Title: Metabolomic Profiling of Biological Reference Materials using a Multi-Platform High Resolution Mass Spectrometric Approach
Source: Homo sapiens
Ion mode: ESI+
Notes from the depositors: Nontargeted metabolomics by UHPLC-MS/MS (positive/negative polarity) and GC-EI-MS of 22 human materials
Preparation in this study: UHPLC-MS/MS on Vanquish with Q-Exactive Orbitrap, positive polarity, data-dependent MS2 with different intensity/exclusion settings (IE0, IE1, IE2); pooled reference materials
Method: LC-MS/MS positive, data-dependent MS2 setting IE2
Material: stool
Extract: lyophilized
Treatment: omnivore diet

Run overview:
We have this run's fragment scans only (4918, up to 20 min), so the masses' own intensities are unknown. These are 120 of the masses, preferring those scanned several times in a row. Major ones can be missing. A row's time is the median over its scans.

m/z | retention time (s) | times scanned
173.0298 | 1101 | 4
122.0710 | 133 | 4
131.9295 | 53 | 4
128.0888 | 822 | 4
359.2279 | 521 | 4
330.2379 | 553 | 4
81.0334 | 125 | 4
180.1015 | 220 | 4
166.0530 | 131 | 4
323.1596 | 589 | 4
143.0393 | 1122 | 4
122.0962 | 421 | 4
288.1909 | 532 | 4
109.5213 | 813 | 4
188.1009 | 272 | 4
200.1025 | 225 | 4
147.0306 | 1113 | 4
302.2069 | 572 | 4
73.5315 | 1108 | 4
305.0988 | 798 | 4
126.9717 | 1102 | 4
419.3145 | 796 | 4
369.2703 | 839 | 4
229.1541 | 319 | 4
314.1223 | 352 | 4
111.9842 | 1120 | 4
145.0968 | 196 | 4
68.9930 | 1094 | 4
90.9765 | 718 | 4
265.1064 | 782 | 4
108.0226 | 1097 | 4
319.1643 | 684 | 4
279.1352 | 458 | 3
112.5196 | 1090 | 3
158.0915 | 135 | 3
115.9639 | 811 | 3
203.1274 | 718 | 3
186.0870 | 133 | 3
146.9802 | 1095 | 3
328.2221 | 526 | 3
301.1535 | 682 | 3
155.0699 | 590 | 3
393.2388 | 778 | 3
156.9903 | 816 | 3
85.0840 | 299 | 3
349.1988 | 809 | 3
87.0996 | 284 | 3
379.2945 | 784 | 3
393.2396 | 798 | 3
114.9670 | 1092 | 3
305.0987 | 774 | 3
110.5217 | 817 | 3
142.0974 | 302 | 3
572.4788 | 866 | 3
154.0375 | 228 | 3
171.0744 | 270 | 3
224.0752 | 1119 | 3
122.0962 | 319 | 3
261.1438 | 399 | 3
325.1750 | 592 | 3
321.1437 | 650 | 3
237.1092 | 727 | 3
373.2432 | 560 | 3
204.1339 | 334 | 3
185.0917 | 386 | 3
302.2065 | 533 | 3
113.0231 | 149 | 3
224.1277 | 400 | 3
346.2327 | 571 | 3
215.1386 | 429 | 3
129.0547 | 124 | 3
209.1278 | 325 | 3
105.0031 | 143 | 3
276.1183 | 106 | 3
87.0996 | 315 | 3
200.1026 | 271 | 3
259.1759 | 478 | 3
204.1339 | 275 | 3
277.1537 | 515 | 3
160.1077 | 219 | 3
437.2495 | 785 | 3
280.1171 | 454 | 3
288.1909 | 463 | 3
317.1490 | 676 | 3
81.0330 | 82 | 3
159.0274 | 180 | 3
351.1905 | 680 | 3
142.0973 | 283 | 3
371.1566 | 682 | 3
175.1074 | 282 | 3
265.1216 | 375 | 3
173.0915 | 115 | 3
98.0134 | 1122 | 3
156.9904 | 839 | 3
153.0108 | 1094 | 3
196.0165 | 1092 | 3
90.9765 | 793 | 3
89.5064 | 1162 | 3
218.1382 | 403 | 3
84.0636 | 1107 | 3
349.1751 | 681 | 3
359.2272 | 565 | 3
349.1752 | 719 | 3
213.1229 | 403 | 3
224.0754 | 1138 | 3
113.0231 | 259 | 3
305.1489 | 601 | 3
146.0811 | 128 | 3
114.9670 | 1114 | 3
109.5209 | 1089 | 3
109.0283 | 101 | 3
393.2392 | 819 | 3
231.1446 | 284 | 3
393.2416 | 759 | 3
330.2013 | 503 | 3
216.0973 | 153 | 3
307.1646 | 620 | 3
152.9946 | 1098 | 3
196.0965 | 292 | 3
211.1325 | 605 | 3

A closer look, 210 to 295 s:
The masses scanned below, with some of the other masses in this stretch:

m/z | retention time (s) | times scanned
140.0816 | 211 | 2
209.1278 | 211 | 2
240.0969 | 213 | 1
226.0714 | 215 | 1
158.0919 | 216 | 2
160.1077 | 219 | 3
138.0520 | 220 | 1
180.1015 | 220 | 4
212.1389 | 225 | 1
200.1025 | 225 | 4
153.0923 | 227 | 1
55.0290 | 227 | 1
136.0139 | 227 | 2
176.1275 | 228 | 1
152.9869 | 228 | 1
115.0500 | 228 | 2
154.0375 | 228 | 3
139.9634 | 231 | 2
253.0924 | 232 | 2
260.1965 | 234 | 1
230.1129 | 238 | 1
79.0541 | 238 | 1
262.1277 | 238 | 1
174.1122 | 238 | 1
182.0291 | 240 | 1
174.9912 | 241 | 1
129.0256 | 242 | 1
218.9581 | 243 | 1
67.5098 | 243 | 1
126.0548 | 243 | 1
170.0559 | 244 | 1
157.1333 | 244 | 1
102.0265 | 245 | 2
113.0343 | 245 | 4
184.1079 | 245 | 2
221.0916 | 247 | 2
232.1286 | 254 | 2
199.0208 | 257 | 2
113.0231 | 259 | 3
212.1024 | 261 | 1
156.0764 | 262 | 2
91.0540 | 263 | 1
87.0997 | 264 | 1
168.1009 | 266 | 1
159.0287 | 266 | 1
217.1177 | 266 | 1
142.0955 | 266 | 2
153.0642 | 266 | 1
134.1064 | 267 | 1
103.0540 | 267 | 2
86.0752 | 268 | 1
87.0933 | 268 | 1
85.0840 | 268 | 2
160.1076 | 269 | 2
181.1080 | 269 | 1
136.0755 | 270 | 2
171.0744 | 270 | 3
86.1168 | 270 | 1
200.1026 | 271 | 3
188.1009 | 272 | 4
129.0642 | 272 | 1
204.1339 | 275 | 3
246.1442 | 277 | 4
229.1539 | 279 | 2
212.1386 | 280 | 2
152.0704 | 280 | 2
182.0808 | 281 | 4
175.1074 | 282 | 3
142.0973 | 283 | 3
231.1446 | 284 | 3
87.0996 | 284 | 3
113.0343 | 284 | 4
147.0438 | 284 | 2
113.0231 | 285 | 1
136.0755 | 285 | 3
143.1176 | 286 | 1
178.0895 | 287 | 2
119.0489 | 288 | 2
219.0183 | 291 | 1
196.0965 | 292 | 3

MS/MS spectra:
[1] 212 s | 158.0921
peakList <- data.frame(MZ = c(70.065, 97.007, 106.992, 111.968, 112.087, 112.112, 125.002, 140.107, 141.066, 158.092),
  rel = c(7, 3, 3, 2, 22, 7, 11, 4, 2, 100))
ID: C6H12N3O2+; most likely C6H11N3O2 as [M+H]+. No structure assigned. Estimated probability 0.88. Class: Carboxylic acids and derivatives.
Peak formulas, by exact mass: 70.065 C4H8N+ loss of C2H4N2O2; 112.087 C5H10N3+ loss of CH2O2; 141.066 C6H9N2O2+ loss of NH3; 158.092 C6H12N3O2+ (precursor)

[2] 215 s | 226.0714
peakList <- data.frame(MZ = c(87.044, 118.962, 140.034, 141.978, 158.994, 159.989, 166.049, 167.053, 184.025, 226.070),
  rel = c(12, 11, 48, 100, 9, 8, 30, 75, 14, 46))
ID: C10H12NO5+; most likely C10H11NO5 as [M+H]+. No structure assigned. This scan alone may not settle the call. Estimated probability 0.77.
Peak formulas, by exact mass: 87.044 C4H7O2+; 140.034 C6H6NO3+ loss of C4H6O2; 141.978 C4NO5+ loss of C6H12; 166.049 C8H8NO3+ loss of C2H4O2; 226.070 C10H12NO5+ (precursor)

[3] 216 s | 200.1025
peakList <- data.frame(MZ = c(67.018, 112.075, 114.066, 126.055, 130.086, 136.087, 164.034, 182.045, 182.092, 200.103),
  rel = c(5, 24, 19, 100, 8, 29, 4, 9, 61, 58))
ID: Ion formula C8H14N3O3+; adduct and structure open. Estimated probability 0.98.
Peak formulas, by exact mass: 67.018 C4H3O+; 112.075 C6H10NO+ loss of C2H4N2O2; 114.066 C4H8N3O+ loss of C4H6O2; 126.055 C6H8NO2+ loss of C2H6N2O; 130.086 C6H12NO2+ loss of C2H2N2O; 136.087 C7H10N3+ loss of CH2O2 + H2O; 182.092 C8H12N3O2+ loss of H2O; 200.103 C8H14N3O3+ (precursor)

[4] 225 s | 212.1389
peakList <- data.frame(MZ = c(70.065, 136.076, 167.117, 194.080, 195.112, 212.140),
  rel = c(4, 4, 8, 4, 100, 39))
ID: Ion formula C10H18N3O2+; adduct and structure open. Estimated probability 0.98.
Peak formulas, by exact mass: 136.076 C8H10NO+ loss of C2H8N2O; 167.117 C9H15N2O+ loss of CH3NO; 195.112 C10H15N2O2+ loss of NH3; 212.140 C10H18N3O2+ (precursor)

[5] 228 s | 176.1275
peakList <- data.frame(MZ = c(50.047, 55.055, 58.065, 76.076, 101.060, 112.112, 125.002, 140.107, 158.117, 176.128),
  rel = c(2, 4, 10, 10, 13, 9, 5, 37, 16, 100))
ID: [M+H]+ of C8H17NO3; best candidate, uncertain: 5-(2-hydroxypropylamino)pentanoic acid, CC(O)CNCCCCC(=O)O. Estimated probability 0.64.
Ranked candidates for C8H17NO3 [M+H]+: 5-(2-hydroxypropylamino)pentanoic acid, CC(O)CNCCCCC(=O)O: 0.64; none of these: 0.36
Peak formulas, by exact mass: 55.055 C4H7+; 58.065 C3H8N+; 76.076 C3H10NO+; 101.060 C5H9O2+ loss of C3H9NO; 112.112 C7H14N+ loss of CH2O2 + H2O; 140.107 C8H14NO+ loss of 2 H2O; 158.117 C8H16NO2+ loss of H2O; 176.128 C8H18NO3+ (precursor)

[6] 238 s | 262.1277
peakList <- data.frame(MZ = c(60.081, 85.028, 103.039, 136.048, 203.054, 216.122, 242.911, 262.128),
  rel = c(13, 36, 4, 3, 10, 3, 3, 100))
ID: Level 3: CAR 4:1;O2 | C11H19NO6 | [M+H]+. The places of the oxygens and of any double bond are not determined.
Peak formulas, by exact mass: 60.081 C3H10N+; 85.028 C4H5O2+; 103.039 C4H7O3+; 203.054 C8H11O6+ loss of C3H9N; 216.122 C10H18NO4+ loss of CH2O2; 262.128 C11H20NO6+ (precursor)

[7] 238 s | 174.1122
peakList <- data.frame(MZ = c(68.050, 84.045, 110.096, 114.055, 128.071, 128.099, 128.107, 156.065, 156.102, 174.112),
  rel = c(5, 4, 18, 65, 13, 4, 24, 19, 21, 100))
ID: C8H16NO3+; most likely C8H15NO3 as [M+H]+. No structure assigned. Estimated probability 0.96. Class: Carboxylic acids and derivatives.
Peak formulas, by exact mass: 68.050 C4H6N+; 84.045 C4H6NO+ loss of C4H10O2; 110.096 C7H12N+ loss of CH2O2 + H2O; 114.055 C5H8NO2+ loss of C3H8O; 128.071 C6H10NO2+ loss of C2H6O; 128.107 C7H14NO+ loss of CH2O2; 156.102 C8H14NO2+ loss of H2O; 174.112 C8H16NO3+ (precursor)

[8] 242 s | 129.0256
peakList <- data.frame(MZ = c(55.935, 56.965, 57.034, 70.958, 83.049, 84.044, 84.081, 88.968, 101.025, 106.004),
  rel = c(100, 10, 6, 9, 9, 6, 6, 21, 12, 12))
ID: By mass alone: 84.044 C4H6NO+, 83.049 C5H7O+, 57.034 C3H5O+.

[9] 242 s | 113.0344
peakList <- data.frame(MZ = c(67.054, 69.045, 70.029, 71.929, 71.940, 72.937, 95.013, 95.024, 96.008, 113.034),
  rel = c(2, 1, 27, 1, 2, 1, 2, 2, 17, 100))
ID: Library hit: Uracil; C4H4N2O2; [M+H]+; [nH]1c(=O)cc[nH]c1=O. Belongs to Organoheterocyclic compounds / Diazines.
Peak formulas, by exact mass: 69.045 C3H5N2+ loss of CO2; 70.029 C3H4NO+ loss of HNCO; 95.024 C4H3N2O+ loss of H2O; 96.008 C4H2NO2+ loss of NH3; 113.034 C4H5N2O2+ (precursor)

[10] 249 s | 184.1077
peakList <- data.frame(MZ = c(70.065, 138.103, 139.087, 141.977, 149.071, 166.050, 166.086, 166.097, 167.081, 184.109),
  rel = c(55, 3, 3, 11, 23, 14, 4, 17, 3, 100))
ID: Ion formula C8H14N3O2+; adduct and structure open. Estimated probability 1.00.
Peak formulas, by exact mass: 70.065 C4H8N+; 138.103 C7H12N3+ loss of CH2O2; 139.087 C7H11N2O+ loss of CH3NO; 149.071 C8H9N2O+ loss of H2O + NH3; 166.097 C8H12N3O+ loss of H2O; 167.081 C8H11N2O2+ loss of NH3; 184.109 C8H14N3O2+ (precursor)

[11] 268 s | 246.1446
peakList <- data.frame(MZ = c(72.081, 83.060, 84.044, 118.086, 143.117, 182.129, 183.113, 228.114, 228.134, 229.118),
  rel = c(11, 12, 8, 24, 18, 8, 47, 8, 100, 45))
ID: C10H20N3O4+; most likely C10H19N3O4 as [M+H]+. No structure assigned. Estimated probability 0.96. Class: Carboxylic acids and derivatives.
Ranked candidates for C10H19N3O4 [M+H]+: Glutaminyl-Valine, CC(C)C(NC(=O)C(N)CCC(N)=O)C(=O)O: 0.45; none of these: 0.55
Peak formulas, by exact mass: 72.081 C4H10N+; 83.060 C4H7N2+; 84.044 C4H6NO+; 118.086 C5H12NO2+; 143.117 C7H15N2O+; 182.129 C9H16N3O+ loss of CH2O2 + H2O; 183.113 C9H15N2O2+ loss of CH5NO2; 228.134 C10H18N3O3+ loss of H2O; 229.118 C10H17N2O4+ loss of NH3

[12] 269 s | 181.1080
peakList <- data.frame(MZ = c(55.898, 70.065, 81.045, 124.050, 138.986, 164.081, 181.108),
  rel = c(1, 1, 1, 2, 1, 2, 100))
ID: C8H13N4O+; most likely C8H12N4O as [M+H]+. No structure assigned. Estimated probability 0.95.
Peak formulas, by exact mass: 70.065 C4H8N+; 81.045 C4H5N2+; 124.050 C5H6N3O+ loss of C3H7N; 164.081 C8H10N3O+ loss of NH3; 181.108 C8H13N4O+ (precursor)

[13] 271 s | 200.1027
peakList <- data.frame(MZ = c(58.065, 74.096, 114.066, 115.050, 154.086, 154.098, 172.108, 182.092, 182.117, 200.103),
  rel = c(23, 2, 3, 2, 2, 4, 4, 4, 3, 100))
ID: Ion formula C8H14N3O3+; adduct and structure open. Estimated probability 0.99. Class: Carboxylic acids and derivatives.
Peak formulas, by exact mass: 58.065 C3H8N+; 74.096 C4H12N+; 114.066 C4H8N3O+ loss of C4H6O2; 115.050 C4H7N2O2+ loss of C4H7NO; 154.098 C7H12N3O+ loss of CH2O2; 172.108 C7H14N3O2+ loss of CO; 182.092 C8H12N3O2+ loss of H2O; 200.103 C8H14N3O3+ (precursor)

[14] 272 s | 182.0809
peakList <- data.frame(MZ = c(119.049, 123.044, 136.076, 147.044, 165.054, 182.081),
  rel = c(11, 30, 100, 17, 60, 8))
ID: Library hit: Tyrosine; C9H11NO3; [M+H]+; NC(Cc1ccc(O)cc1)C(=O)O. Belongs to Organic acids and derivatives > Carboxylic acids and derivatives.
Peak formulas, by exact mass: 119.049 C8H7O+ loss of CH5NO2; 123.044 C7H7O2+ loss of C2H5NO; 136.076 C8H10NO+ loss of CH2O2; 147.044 C9H7O2+ loss of H2O + NH3; 165.054 C9H9O3+ loss of NH3; 182.081 C9H12NO3+ (precursor)

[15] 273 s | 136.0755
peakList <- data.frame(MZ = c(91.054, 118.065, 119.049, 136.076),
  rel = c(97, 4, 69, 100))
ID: Ion formula C8H10NO+; adduct and structure open. May be an in-source fragment. Estimated probability 1.00.
Peak formulas, by exact mass: 91.054 C7H7+ loss of CH3NO; 118.065 C8H8N+ loss of H2O; 119.049 C8H7O+ loss of NH3; 136.076 C8H10NO+ (precursor)

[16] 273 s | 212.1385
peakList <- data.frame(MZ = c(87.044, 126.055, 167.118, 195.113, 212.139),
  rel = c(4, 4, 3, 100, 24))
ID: Ion formula C10H18N3O2+; adduct and structure open. Estimated probability 0.98.
Peak formulas, by exact mass: 195.113 C10H15N2O2+ loss of NH3; 212.139 C10H18N3O2+ (precursor)

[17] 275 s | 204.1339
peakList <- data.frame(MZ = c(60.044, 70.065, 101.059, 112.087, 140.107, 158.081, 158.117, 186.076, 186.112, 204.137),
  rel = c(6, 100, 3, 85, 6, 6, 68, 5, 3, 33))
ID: Ion formula C8H18N3O3+; adduct and structure open. Estimated probability 0.94.
Peak formulas, by exact mass: 60.044 C2H6NO+; 70.065 C4H8N+; 112.087 C5H10N3+ loss of C3H8O3; 158.081 C7H12NO3+ loss of CH6N2

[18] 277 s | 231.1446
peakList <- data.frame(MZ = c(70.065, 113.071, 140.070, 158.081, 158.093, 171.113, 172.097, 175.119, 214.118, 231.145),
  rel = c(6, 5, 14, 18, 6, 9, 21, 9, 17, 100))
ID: C9H19N4O3+; most likely C9H18N4O3 as [M+H]+. No structure assigned. Estimated probability 0.98. Class: Carboxylic acids and derivatives.
Peak formulas, by exact mass: 70.065 C4H8N+; 113.071 C5H9N2O+; 140.070 C7H10NO2+ loss of C2H9N3O; 158.081 C7H12NO3+ loss of C2H7N3; 158.093 C6H12N3O2+ loss of C3H7NO; 171.113 C8H15N2O2+ loss of CH4N2O; 172.097 C8H14NO3+ loss of CH5N3; 175.119 C6H15N4O2+ loss of C3H4O; 214.118 C9H16N3O3+ loss of NH3; 231.145 C9H19N4O3+ (precursor)

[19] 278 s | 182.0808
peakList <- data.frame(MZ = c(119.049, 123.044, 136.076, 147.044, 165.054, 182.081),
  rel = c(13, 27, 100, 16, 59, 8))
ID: Putatively Tyrosine (C9H11NO3, [M+H]+): NC(Cc1ccc(O)cc1)C(=O)O. Belongs to Organic acids and derivatives / Carboxylic acids and derivatives.
Peak formulas, by exact mass: 119.049 C8H7O+ loss of CH5NO2; 123.044 C7H7O2+ loss of C2H5NO; 136.076 C8H10NO+ loss of CH2O2; 147.044 C9H7O2+ loss of H2O + NH3; 165.054 C9H9O3+ loss of NH3; 182.081 C9H12NO3+ (precursor)

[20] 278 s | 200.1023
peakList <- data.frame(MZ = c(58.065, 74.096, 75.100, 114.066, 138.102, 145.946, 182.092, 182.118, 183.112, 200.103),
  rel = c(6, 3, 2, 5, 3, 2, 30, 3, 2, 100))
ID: C8H14N3O3+; most likely C8H13N3O3 as [M+H]+. No structure assigned. Estimated probability 0.84.
Peak formulas, by exact mass: 58.065 C3H8N+; 74.096 C4H12N+; 114.066 C4H8N3O+ loss of C4H6O2; 138.102 C7H12N3+ loss of CH2O3; 182.092 C8H12N3O2+ loss of H2O; 200.103 C8H14N3O3+ (precursor)

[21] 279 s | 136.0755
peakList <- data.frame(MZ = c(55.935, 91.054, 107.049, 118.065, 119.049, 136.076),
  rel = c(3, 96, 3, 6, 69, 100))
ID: Ion formula C8H10NO+; adduct and structure open. May be an in-source fragment. Estimated probability 1.00.
Peak formulas, by exact mass: 91.054 C7H7+ loss of CH3NO; 118.065 C8H8N+ loss of H2O; 119.049 C8H7O+ loss of NH3; 136.076 C8H10NO+ (precursor)

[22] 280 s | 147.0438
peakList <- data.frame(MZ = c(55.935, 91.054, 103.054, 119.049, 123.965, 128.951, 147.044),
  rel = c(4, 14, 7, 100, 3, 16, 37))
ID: Ion formula C9H7O2+; adduct and structure open. May be an in-source fragment. Estimated probability 1.00.
Peak formulas, by exact mass: 91.054 C7H7+ loss of C2O2; 103.054 C8H7+ loss of CO2; 119.049 C8H7O+ loss of CO; 147.044 C9H7O2+ (precursor)

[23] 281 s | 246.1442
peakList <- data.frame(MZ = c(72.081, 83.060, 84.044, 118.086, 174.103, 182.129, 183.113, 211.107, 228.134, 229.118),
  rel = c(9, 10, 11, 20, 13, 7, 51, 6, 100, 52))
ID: C10H20N3O4+; most likely C10H19N3O4 as [M+H]+. No structure assigned. Estimated probability 1.00. Class: Carboxylic acids and derivatives.
Ranked candidates for C10H19N3O4 [M+H]+: Glutaminyl-Valine, CC(C)C(NC(=O)C(N)CCC(N)=O)C(=O)O: 0.24; none of these: 0.76
Peak formulas, by exact mass: 72.081 C4H10N+; 83.060 C4H7N2+; 84.044 C4H6NO+; 118.086 C5H12NO2+; 174.103 C10H12N3+; 182.129 C9H16N3O+ loss of CH2O2 + H2O; 183.113 C9H15N2O2+ loss of CH5NO2; 211.107 C10H15N2O3+ loss of H2O + NH3; 228.134 C10H18N3O3+ loss of H2O; 229.118 C10H17N2O4+ loss of NH3

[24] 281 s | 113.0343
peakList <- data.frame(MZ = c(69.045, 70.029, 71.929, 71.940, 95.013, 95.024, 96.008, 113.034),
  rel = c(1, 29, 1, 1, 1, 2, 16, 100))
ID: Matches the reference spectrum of Uracil. Formula C4H4N2O2, ion [M+H]+, structure O=c1cc[nH]c(=O)[nH]1. (Organoheterocyclic compounds > Diazines).
Peak formulas, by exact mass: 69.045 C3H5N2+ loss of CO2; 70.029 C3H4NO+ loss of HNCO; 95.024 C4H3N2O+ loss of H2O; 96.008 C4H2NO2+ loss of NH3; 113.034 C4H5N2O2+ (precursor)

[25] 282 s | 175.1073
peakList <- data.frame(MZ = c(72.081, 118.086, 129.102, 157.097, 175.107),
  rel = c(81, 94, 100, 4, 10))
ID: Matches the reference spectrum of Gly-Val. Formula C7H14N2O3, ion [M+H]+, structure CC(C)C(N=C(O)CN)C(=O)O. The isomer CC(CC(N)=O)NC(C)C(=O)O fits about as well. Class: Organic acids and derivatives / Carboxylic acids and derivatives.
Peak formulas, by exact mass: 72.081 C4H10N+; 118.086 C5H12NO2+ loss of C2H3NO; 129.102 C6H13N2O+ loss of CH2O2; 157.097 C7H13N2O2+ loss of H2O; 175.107 C7H15N2O3+ (precursor)

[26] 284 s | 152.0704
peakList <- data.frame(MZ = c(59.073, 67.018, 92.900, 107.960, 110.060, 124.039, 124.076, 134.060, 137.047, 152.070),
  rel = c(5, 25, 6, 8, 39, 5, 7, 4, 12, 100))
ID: Ion formula C8H10NO2+; adduct and structure open. Estimated probability 1.00.
Peak formulas, by exact mass: 67.018 C4H3O+ loss of C4H7NO; 110.060 C6H8NO+ loss of C2H2O; 124.039 C6H6NO2+ loss of C2H4; 124.076 C7H10NO+ loss of CO; 134.060 C8H8NO+ loss of H2O; 137.047 C7H7NO2+•; 152.070 C8H10NO2+ (precursor)

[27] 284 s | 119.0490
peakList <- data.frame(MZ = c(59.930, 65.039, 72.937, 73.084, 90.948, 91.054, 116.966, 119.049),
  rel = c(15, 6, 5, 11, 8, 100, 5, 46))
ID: Ion formula C8H7O+; adduct and structure open. May be an in-source fragment. Estimated probability 0.99.
Peak formulas, by exact mass: 65.039 C5H5+ loss of C3H2O; 91.054 C7H7+ loss of CO; 119.049 C8H7O+ (precursor)

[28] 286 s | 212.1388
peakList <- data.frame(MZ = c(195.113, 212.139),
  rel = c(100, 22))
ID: C10H18N3O2+; most likely C10H17N3O2 as [M+H]+. No structure assigned. Estimated probability 0.89.
Peak formulas, by exact mass: 195.113 C10H15N2O2+ loss of NH3; 212.139 C10H18N3O2+ (precursor)

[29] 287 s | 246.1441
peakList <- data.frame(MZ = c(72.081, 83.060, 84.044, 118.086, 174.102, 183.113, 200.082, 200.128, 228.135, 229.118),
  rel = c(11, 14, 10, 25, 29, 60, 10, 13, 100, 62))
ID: C10H20N3O4+; most likely C10H19N3O4 as [M+H]+. No structure assigned. Estimated probability 0.99. Class: Carboxylic acids and derivatives.
Ranked candidates for C10H19N3O4 [M+H]+: Glutaminyl-Valine, CC(C)C(NC(=O)C(N)CCC(N)=O)C(=O)O: 0.24; none of these: 0.76
Peak formulas, by exact mass: 72.081 C4H10N+; 83.060 C4H7N2+; 84.044 C4H6NO+; 118.086 C5H12NO2+; 174.102 C10H12N3+; 183.113 C9H15N2O2+ loss of CH5NO2; 228.135 C10H18N3O3+ loss of H2O; 229.118 C10H17N2O4+ loss of NH3

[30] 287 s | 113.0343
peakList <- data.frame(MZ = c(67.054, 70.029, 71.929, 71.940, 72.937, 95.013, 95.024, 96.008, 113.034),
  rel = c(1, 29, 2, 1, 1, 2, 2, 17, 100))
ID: Uracil, C4H4N2O2, [M+H]+, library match (level 2). SMILES c1c[nH]c(=O)[nH]c1=O. (Organoheterocyclic compounds / Diazines).
Peak formulas, by exact mass: 70.029 C3H4NO+ loss of HNCO; 95.024 C4H3N2O+ loss of H2O; 96.008 C4H2NO2+ loss of NH3; 113.034 C4H5N2O2+ (precursor)

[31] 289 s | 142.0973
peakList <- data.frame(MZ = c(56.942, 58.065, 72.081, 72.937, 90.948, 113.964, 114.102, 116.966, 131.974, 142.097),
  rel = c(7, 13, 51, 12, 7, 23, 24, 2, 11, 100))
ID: Ion formula C6H12N3O+; adduct and structure open. Estimated probability 0.95.
Ranked candidates for C6H11N3O [M+H]+: 2-imino-1,5,5-trimethylimidazolidin-4-one, CN1C(=N)NC(=O)C1(C)C: 0.31; none of these: 0.69
Peak formulas, by exact mass: 58.065 C3H8N+ loss of C3H4N2O; 72.081 C4H10N+ loss of C2H2N2O; 114.102 C5H12N3+ loss of CO; 142.097 C6H12N3O+ (precursor)

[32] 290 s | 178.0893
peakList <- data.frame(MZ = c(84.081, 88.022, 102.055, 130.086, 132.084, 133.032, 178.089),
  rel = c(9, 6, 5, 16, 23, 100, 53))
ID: C7H16NO2S+; most likely C7H15NO2S as [M+H]+. No structure assigned. Estimated probability 1.00. Class: Carboxylic acids and derivatives.
Ranked candidates for C7H15NO2S [M+H]+: 2-(dimethylamino)-4-methylsulfanylbutanoic acid, CSCCC(C(=O)O)N(C)C: 0.35; 2-(ethylamino)-4-methylsulfanylbutanoic acid, CCNC(CCSC)C(=O)O: 0.06; none of these: 0.59
Peak formulas, by exact mass: 84.081 C5H10N+ loss of C2H6O2S; 88.022 C3H6NS+ loss of C4H10O2; 102.055 C4H8NO2+ loss of C3H8S; 130.086 C6H12NO2+ loss of CH4S; 132.084 C6H14NS+ loss of CH2O2; 133.032 C5H9O2S+ loss of C2H7N; 178.089 C7H16NO2S+ (precursor)

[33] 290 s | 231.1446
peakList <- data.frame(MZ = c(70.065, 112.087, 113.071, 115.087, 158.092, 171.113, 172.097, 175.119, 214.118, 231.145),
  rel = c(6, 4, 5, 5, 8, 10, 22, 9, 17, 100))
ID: C9H19N4O3+; most likely C9H18N4O3 as [M+H]+. No structure assigned. Estimated probability 0.98. Class: Carboxylic acids and derivatives.
Peak formulas, by exact mass: 70.065 C4H8N+; 112.087 C5H10N3+; 113.071 C5H9N2O+; 115.087 C5H11N2O+; 158.092 C6H12N3O2+ loss of C3H7NO; 171.113 C8H15N2O2+ loss of CH4N2O; 172.097 C8H14NO3+ loss of CH5N3; 175.119 C6H15N4O2+ loss of C3H4O; 214.118 C9H16N3O3+ loss of NH3; 231.145 C9H19N4O3+ (precursor)

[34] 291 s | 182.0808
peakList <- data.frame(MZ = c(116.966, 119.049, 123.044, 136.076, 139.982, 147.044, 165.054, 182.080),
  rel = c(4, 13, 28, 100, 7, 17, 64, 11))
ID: Tyrosine, C9H11NO3, [M+H]+, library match (level 2). SMILES NC(Cc1ccc(O)cc1)C(=O)O. Compound class: Organic acids and derivatives / Carboxylic acids and derivatives.
Peak formulas, by exact mass: 119.049 C8H7O+ loss of CH5NO2; 123.044 C7H7O2+ loss of C2H5NO; 136.076 C8H10NO+ loss of CH2O2; 147.044 C9H7O2+ loss of H2O + NH3; 165.054 C9H9O3+ loss of NH3; 182.080 C9H12NO3+ (precursor)

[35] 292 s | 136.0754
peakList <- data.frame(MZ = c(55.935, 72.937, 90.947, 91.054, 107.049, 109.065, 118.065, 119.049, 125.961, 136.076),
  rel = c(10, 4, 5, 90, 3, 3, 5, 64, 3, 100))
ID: Ion formula C8H10NO+; adduct and structure open. May be an in-source fragment. Estimated probability 1.00.
Peak formulas, by exact mass: 91.054 C7H7+ loss of CH3NO; 118.065 C8H8N+ loss of H2O; 119.049 C8H7O+ loss of NH3; 136.076 C8H10NO+ (precursor)

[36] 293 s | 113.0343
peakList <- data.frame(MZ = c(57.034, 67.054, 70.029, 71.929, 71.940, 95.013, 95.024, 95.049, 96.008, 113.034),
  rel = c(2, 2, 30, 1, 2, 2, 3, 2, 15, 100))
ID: Uracil, C4H4N2O2, [M+H]+, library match (level 2). SMILES [nH]1ccc(=O)[nH]c1=O. Belongs to Organoheterocyclic compounds / Diazines.
Peak formulas, by exact mass: 70.029 C3H4NO+ loss of HNCO; 95.024 C4H3N2O+ loss of H2O; 96.008 C4H2NO2+ loss of NH3; 113.034 C4H5N2O2+ (precursor)

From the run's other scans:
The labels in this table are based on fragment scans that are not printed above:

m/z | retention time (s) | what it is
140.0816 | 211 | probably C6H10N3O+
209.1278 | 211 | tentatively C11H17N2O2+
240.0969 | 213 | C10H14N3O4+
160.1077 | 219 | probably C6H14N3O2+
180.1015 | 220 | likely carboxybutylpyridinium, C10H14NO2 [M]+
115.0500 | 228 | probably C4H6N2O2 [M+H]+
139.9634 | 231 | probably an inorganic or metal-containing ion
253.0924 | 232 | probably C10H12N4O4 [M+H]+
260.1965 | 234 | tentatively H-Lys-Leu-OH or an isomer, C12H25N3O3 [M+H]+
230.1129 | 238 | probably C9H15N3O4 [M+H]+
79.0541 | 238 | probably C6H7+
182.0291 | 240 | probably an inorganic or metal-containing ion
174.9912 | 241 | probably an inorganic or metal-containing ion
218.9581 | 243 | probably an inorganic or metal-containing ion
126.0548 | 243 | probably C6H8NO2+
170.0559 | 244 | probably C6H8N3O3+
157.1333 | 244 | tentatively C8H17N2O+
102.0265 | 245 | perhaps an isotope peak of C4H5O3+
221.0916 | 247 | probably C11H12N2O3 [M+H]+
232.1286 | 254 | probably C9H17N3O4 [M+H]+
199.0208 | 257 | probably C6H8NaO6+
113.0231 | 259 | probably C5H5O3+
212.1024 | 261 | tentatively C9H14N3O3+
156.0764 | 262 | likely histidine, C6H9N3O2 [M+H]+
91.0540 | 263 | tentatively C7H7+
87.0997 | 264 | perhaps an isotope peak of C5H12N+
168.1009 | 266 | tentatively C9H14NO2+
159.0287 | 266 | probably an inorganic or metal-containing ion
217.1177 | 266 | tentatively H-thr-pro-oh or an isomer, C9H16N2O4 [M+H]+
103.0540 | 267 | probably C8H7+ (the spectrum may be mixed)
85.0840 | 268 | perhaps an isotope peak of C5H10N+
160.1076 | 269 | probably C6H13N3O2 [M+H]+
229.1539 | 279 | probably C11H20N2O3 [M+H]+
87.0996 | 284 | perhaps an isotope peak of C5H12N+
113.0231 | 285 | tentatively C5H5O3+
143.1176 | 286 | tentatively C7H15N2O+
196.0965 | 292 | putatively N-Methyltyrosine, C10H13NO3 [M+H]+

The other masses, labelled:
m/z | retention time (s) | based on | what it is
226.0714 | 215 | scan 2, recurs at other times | probably C10H11NO5 [M+H]+ (perhaps background, or a peak's tail)
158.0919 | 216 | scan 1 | probably C6H11N3O2 [M+H]+
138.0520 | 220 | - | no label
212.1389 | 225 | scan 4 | C10H18N3O2+
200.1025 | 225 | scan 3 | C8H14N3O3+
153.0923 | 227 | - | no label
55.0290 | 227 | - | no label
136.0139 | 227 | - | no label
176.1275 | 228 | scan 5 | tentatively 5-(2-hydroxypropylamino)pentanoic acid, C8H17NO3 [M+H]+
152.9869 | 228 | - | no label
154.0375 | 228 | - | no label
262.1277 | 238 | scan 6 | CAR 4:1;O2, C11H19NO6 [M+H]+
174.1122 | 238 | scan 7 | probably C8H15NO3 [M+H]+
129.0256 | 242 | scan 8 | no label
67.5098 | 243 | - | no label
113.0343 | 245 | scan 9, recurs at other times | putatively Uracil, C4H4N2O2 [M+H]+ (perhaps background, or a peak's tail)
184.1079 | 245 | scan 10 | C8H14N3O2+
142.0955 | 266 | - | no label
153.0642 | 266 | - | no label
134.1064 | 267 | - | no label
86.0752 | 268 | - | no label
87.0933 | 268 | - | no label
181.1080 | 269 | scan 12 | probably C8H12N4O [M+H]+
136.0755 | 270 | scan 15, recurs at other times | C8H10NO+ (perhaps background, or a peak's tail)
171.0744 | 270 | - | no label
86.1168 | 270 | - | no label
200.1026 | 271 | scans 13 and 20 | probably C8H13N3O3 [M+H]+
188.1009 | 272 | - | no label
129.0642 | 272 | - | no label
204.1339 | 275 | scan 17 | C8H18N3O3+
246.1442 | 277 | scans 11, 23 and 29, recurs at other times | probably C10H19N3O4 [M+H]+ (perhaps background, or a peak's tail)
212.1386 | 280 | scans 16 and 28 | probably C10H17N3O2 [M+H]+
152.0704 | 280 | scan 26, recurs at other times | C8H10NO2+ (perhaps background, or a peak's tail)
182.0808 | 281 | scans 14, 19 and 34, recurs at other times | putatively Tyrosine, C9H11NO3 [M+H]+ (perhaps background, or a peak's tail)
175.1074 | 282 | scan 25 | putatively Gly-Val or an isomer, C7H14N2O3 [M+H]+
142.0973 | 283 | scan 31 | C6H12N3O+
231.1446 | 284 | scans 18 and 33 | probably C9H18N4O3 [M+H]+
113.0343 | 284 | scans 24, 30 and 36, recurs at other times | putatively Uracil, C4H4N2O2 [M+H]+ (perhaps background, or a peak's tail)
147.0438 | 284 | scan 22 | C9H7O2+
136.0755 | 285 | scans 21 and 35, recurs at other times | C8H10NO+ (perhaps background, or a peak's tail)
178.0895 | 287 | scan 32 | probably C7H15NO2S [M+H]+
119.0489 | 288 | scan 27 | C8H7O+
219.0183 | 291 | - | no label